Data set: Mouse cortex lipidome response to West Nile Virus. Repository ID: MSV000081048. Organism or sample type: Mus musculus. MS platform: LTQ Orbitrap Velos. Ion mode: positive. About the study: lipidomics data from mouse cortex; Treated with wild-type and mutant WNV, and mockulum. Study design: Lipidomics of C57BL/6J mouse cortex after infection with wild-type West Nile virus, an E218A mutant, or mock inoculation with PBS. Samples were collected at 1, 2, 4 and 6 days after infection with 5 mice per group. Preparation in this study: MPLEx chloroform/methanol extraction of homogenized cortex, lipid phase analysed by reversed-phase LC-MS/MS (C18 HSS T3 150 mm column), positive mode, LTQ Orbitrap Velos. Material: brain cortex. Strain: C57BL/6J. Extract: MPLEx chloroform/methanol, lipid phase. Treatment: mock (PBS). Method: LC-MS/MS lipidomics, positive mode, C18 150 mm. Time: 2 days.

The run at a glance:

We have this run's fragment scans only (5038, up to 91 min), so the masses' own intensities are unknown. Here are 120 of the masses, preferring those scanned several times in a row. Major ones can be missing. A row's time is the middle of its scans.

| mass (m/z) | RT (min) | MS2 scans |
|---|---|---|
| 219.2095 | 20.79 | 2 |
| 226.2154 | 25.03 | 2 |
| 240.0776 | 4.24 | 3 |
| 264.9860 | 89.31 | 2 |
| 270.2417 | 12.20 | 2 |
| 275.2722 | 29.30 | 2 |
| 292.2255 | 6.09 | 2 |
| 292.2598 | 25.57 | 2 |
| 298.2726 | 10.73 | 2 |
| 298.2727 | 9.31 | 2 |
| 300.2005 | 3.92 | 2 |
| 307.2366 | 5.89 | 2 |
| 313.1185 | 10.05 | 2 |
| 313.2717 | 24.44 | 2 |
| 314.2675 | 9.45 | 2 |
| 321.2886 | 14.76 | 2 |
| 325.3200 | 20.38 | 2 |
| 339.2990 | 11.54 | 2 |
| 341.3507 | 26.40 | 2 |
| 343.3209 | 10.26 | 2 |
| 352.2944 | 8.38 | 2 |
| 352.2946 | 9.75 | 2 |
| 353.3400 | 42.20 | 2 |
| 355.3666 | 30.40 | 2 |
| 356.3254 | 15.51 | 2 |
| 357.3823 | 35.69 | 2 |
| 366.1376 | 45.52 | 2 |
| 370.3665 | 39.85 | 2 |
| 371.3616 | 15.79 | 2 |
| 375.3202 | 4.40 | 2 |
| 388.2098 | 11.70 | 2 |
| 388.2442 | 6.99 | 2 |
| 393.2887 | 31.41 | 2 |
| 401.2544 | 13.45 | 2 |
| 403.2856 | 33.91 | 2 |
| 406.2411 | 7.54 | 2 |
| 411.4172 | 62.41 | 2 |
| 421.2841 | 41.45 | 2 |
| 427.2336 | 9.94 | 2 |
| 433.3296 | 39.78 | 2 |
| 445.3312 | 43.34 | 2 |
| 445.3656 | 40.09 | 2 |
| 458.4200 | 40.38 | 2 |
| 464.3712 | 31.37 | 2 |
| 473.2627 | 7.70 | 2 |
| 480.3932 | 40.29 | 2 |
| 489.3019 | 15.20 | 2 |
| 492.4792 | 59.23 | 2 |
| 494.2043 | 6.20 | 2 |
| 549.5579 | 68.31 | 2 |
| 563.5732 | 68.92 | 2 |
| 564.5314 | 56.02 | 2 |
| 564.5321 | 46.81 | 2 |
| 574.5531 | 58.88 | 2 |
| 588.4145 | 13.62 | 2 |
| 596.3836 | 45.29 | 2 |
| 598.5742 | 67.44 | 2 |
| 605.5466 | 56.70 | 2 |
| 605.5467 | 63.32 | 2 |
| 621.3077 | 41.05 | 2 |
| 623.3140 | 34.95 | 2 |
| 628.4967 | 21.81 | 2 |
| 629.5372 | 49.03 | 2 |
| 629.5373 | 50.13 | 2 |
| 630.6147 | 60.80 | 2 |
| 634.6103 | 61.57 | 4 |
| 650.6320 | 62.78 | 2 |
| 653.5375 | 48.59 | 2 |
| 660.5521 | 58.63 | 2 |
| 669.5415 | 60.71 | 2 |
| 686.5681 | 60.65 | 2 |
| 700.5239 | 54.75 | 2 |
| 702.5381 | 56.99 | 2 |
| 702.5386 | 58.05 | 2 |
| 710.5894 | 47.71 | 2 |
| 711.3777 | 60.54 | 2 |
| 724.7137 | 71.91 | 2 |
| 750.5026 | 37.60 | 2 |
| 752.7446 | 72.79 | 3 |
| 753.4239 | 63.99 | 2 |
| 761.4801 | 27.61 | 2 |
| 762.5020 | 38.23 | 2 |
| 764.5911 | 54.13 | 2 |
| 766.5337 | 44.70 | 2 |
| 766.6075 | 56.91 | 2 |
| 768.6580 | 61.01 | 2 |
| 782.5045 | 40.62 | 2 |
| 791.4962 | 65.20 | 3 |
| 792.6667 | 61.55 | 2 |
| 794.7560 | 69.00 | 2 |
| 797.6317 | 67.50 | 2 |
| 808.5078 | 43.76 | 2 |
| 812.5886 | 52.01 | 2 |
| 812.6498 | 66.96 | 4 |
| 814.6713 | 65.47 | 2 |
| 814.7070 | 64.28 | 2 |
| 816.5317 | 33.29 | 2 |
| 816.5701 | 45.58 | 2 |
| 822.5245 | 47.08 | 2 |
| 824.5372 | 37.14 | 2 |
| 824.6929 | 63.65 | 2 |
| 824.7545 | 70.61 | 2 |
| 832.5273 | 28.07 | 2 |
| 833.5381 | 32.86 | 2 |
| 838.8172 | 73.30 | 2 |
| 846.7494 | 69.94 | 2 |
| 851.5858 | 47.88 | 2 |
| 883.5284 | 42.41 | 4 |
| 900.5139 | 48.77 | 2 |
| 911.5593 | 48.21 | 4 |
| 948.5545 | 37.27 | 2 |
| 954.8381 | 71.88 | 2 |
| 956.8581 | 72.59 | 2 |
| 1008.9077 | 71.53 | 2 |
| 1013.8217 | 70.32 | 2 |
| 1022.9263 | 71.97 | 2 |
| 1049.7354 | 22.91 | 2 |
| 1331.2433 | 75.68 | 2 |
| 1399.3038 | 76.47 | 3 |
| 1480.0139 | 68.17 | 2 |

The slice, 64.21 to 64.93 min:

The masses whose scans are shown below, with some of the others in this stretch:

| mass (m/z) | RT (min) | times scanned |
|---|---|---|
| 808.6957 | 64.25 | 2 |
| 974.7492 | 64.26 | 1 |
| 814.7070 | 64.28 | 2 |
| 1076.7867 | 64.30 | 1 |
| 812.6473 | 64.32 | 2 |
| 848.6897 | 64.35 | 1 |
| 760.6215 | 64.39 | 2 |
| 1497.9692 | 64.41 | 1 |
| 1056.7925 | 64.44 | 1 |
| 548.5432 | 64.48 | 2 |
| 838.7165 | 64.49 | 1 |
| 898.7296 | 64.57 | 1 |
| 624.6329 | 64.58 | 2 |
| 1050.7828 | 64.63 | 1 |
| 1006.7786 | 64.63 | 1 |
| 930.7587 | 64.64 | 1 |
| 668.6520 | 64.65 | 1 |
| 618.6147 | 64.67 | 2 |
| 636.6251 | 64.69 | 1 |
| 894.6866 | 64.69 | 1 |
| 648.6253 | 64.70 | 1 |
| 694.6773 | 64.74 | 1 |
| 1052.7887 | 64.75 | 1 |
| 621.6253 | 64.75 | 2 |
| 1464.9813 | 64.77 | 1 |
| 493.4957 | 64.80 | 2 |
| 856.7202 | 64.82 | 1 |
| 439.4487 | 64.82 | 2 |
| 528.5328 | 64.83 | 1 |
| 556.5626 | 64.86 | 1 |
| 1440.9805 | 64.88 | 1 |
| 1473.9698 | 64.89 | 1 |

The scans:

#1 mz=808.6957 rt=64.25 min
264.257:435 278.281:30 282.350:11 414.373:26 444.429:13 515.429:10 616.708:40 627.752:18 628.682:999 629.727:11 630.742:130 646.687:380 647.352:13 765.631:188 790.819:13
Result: Composition C49H94NO7+; not identified further. This scan alone may not settle the call.

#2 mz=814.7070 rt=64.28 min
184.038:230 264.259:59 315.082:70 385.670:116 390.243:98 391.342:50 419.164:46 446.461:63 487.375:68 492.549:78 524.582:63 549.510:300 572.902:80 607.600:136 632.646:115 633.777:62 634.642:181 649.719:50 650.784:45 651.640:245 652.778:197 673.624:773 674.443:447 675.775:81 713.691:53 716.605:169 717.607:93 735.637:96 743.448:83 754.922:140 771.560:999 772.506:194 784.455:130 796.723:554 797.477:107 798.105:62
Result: Tentative composition C48H96NO8+. This scan alone may not settle the call.

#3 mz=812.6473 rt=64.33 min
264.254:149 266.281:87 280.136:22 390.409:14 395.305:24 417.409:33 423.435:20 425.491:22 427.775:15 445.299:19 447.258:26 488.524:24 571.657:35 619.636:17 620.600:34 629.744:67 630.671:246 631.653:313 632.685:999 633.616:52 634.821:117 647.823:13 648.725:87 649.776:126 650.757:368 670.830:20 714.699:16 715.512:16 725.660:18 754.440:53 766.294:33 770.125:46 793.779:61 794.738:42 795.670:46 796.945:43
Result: Tentative composition C47H91NO7P+.

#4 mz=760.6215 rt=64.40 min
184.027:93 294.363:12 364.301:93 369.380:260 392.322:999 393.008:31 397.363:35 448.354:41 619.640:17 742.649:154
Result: Composition C43H87NO7P+; not identified further. This scan alone may not settle the call.

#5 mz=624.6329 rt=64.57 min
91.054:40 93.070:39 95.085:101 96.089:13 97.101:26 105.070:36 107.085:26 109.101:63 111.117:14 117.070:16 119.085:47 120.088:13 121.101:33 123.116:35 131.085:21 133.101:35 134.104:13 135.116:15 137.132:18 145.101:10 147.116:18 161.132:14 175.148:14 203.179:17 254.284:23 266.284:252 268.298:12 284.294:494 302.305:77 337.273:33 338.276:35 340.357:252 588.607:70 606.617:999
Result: Fragments with one fitting formula: 109.101 C8H13+, 95.085 C7H11+. Formula: undetermined. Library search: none.

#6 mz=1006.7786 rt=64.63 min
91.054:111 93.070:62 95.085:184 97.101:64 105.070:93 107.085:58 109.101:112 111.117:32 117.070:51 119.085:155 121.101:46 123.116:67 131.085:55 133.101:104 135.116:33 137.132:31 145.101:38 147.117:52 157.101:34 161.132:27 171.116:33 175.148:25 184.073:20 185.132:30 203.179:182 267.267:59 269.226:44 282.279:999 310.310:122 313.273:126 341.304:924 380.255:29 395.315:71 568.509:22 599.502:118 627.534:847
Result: Tentative composition C59H109NO9P+.
Annotated peaks: 627.534: C41H71O4+; 599.502: C39H67O4+; 395.315: C24H43O4+; 341.304: C21H41O3+; 313.273: C19H37O3+; 310.310: C20H40NO+; 282.279: C18H36NO+; 269.226: C20H29+; 267.267: C18H35O+; 203.179: C15H23+; 147.117: C11H15+; 133.101: C10H13+; 131.085: C10H11+; 123.116: C9H15+; 121.101: C9H13+; 119.085: C9H11+; 117.070: C9H9+; 109.101: C8H13+; 107.085: C8H11+; 105.070: C8H9+; 97.101: C7H13+; 95.085: C7H11+; 93.070: C7H9+; 91.054: C7H7+
Ranked candidates for C59H108NO9P [M+H]+: CCCCCC=CCC=CCC=CCC=CCCCC(=O)OC(COC(=O)CCCCCCCCCCCCCCCCC)COP(=O)(O)OCCNC(=O)CCCCCCCCCCCCCCC (25%); CCCCCC=CCC=CCC=CCC=CCCCC(=O)OCC(COP(=O)(O)OCCNC(=O)CCCCCCCCCCCCCCC)OC(=O)CCCCCCCCCCCCCCCCC (20%); something else (55%)

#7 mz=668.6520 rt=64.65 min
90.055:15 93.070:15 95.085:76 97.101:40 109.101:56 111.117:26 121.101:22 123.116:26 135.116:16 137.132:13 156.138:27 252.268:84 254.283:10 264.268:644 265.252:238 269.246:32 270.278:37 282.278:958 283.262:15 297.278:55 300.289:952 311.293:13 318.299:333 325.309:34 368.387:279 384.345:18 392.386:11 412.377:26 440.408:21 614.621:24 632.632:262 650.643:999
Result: Likely the lipid Cer 42:0;O3 (C42H85NO4, [M+H]+).
Annotated peaks: 650.643: C42H84NO3+ (H2O lost); 632.632: C42H82NO2+ (2 H2O lost); 368.387: C24H50NO+; 318.299: C18H40NO3+; 300.289: C18H38NO2+; 297.278: C19H37O2+; 282.278: C18H36NO+; 265.252: C18H33O+; 264.268: C18H34N+; 252.268: C17H34N+; 109.101: C8H13+; 97.101: C7H13+; 95.085: C7H11+

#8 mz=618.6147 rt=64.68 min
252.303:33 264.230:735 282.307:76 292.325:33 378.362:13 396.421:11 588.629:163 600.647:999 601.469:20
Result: Composition C41H80NO2+; not identified further. This scan alone may not settle the call. Some main peaks are unassigned, so the spectrum may be mixed.

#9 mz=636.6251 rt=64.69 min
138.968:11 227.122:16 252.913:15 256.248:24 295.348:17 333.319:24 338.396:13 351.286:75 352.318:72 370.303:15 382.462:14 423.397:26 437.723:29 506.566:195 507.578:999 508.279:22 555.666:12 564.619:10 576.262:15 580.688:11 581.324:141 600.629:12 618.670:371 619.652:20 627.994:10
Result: Tentative composition C41H82NO3+.

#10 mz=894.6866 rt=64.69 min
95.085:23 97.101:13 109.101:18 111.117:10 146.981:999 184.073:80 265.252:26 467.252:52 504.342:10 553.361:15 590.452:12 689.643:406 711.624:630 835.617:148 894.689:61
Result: Likely the lipid PC 42:1 (C50H98NO8P, [M+Na]+). This ion alone may not settle the call.
Annotated peaks: 894.689: C50H98NNaO8P+ (precursor); 835.617: C47H89NaO8P+ (C3H9N lost); 467.252: C23H41NaO6P+; 146.981: C2H5NaO4P+

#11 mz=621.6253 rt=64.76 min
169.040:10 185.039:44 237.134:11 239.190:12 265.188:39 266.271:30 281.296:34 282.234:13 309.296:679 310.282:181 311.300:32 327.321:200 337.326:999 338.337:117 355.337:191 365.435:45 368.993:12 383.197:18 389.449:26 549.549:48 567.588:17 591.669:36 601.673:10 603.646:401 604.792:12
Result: Composition C40H81N2O2+; not identified further. This scan alone may not settle the call. Some main peaks are unassigned, so the spectrum may be mixed.

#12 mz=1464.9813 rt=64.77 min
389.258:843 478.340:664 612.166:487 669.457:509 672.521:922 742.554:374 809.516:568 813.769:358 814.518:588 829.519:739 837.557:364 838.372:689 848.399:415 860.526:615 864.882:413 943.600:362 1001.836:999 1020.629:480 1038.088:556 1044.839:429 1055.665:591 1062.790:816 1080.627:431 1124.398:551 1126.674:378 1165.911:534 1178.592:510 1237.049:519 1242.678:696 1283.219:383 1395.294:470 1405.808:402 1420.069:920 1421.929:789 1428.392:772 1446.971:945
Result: Tentative composition C81H144NO17P2+. Some main peaks are unassigned, so the spectrum may be mixed.

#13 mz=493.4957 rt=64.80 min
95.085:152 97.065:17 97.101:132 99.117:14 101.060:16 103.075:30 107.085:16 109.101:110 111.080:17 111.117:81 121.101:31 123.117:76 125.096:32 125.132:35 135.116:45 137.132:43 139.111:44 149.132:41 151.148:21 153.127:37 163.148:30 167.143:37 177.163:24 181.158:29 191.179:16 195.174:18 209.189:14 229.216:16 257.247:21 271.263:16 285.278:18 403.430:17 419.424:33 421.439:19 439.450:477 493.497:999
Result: Tentative formulas, best first: C33H65O2+, score 0.90. Under C33H65O2+: fragments: 439.450 C29H59O2+, 421.439 C29H57O+, 419.424 C29H55O+, 257.247 C16H33O2+, 181.158 C12H21O+, 177.163 C13H21+, 167.143 C11H19O+, 163.148 C12H19+, 153.127 C10H17O+, 151.148 C11H19+, 149.132 C11H17+, 139.111 C9H15O+, 137.132 C10H17+, 135.116 C10H15+, 125.132 C9H17+, 125.096 C8H13O+, 123.117 C9H15+, 121.101 C9H13+, 111.117 C8H15+, 109.101 C8H13+, 103.075 C5H11O2+, 97.101 C7H13+, 95.085 C7H11+. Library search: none.

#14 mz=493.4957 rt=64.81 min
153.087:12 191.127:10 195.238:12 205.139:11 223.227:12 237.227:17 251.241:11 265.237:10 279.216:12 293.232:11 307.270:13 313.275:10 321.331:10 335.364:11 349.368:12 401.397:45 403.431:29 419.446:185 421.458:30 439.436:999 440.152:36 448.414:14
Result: Tentative composition C33H65O2+. This ion alone may not settle the call. Some main peaks are unassigned, so the spectrum may be mixed.

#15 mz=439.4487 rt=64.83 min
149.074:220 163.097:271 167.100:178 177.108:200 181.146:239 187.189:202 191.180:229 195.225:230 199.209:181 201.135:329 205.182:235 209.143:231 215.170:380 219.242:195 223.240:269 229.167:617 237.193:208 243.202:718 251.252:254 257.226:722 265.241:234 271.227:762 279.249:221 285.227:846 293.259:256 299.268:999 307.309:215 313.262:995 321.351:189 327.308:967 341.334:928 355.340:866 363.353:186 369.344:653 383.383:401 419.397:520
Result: Composition C29H59O2+; not identified further. This scan alone may not settle the call. Some main peaks are unassigned, so the spectrum may be mixed.

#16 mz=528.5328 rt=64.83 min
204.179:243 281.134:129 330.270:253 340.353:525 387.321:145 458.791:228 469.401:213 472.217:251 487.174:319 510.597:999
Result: Tentative composition C33H70NO3+. This scan alone may not settle the call.

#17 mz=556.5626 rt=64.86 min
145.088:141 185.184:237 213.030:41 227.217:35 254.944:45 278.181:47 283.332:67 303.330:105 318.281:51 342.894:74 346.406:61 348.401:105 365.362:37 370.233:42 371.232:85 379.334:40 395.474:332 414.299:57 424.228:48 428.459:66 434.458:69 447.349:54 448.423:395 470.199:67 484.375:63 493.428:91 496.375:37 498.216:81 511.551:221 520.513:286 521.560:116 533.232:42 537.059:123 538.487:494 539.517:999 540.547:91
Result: Tentative composition C35H74NO3+. This scan alone may not settle the call. Some main peaks are unassigned, so the spectrum may be mixed.

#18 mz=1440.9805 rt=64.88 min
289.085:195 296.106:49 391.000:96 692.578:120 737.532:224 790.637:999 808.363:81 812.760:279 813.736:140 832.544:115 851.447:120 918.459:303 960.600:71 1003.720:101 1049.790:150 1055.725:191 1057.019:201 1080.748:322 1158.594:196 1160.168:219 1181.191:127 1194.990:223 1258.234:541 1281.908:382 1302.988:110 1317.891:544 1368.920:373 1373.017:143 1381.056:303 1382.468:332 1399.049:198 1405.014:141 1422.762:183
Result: Tentative composition C79H144NO17P2+. This scan alone may not settle the call. Some main peaks are unassigned, so the spectrum may be mixed.

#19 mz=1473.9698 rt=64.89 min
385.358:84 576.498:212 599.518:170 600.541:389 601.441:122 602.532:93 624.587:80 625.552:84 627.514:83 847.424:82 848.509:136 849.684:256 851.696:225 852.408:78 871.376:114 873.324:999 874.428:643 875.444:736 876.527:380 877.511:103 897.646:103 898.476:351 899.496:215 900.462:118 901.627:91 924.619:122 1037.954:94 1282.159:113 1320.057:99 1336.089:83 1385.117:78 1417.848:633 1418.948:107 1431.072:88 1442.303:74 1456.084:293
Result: Tentative composition C81H144NaO17P2+. This scan alone may not settle the call. Some main peaks are unassigned, so the spectrum may be mixed.

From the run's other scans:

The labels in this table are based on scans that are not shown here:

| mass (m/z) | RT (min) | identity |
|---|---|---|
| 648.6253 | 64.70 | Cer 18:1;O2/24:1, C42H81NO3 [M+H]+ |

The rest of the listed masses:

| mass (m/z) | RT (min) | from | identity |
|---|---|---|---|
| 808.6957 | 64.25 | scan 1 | probably C49H94NO7+ |
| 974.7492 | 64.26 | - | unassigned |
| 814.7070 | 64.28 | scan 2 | tentatively C48H96NO8+ |
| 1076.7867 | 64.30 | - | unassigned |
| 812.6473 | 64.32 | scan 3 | tentatively C47H91NO7P+ |
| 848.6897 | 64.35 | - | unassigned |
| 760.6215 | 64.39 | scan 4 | probably C43H87NO7P+ |
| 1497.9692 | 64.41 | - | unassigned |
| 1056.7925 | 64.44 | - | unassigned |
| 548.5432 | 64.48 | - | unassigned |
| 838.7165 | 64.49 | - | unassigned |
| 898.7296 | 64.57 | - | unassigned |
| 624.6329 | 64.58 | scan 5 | unassigned |
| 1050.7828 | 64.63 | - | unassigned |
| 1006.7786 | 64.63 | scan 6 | tentatively C59H109NO9P+ |
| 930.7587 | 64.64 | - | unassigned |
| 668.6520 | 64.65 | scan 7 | likely Cer 42:0;O3, C42H85NO4 [M+H]+ |
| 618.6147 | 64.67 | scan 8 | probably C41H80NO2+ (the spectrum may be mixed) |
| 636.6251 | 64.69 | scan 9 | tentatively C41H82NO3+ |
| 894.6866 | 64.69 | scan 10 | likely PC 42:1, C50H98NO8P [M+Na]+ |
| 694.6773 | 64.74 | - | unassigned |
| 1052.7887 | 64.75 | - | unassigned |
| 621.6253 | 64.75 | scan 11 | probably C40H81N2O2+ (the spectrum may be mixed) |
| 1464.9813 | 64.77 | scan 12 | tentatively C81H144NO17P2+ (the spectrum may be mixed) |
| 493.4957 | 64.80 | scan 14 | tentatively C33H65O2+ (the spectrum may be mixed) |
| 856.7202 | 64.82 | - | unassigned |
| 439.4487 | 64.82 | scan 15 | probably C29H59O2+ (the spectrum may be mixed) |
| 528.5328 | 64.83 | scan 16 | tentatively C33H70NO3+ |
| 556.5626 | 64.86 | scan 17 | tentatively C35H74NO3+ (the spectrum may be mixed) |
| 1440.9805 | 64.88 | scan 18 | tentatively C79H144NO17P2+ (the spectrum may be mixed) |
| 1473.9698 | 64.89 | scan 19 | tentatively C81H144NaO17P2+ (the spectrum may be mixed) |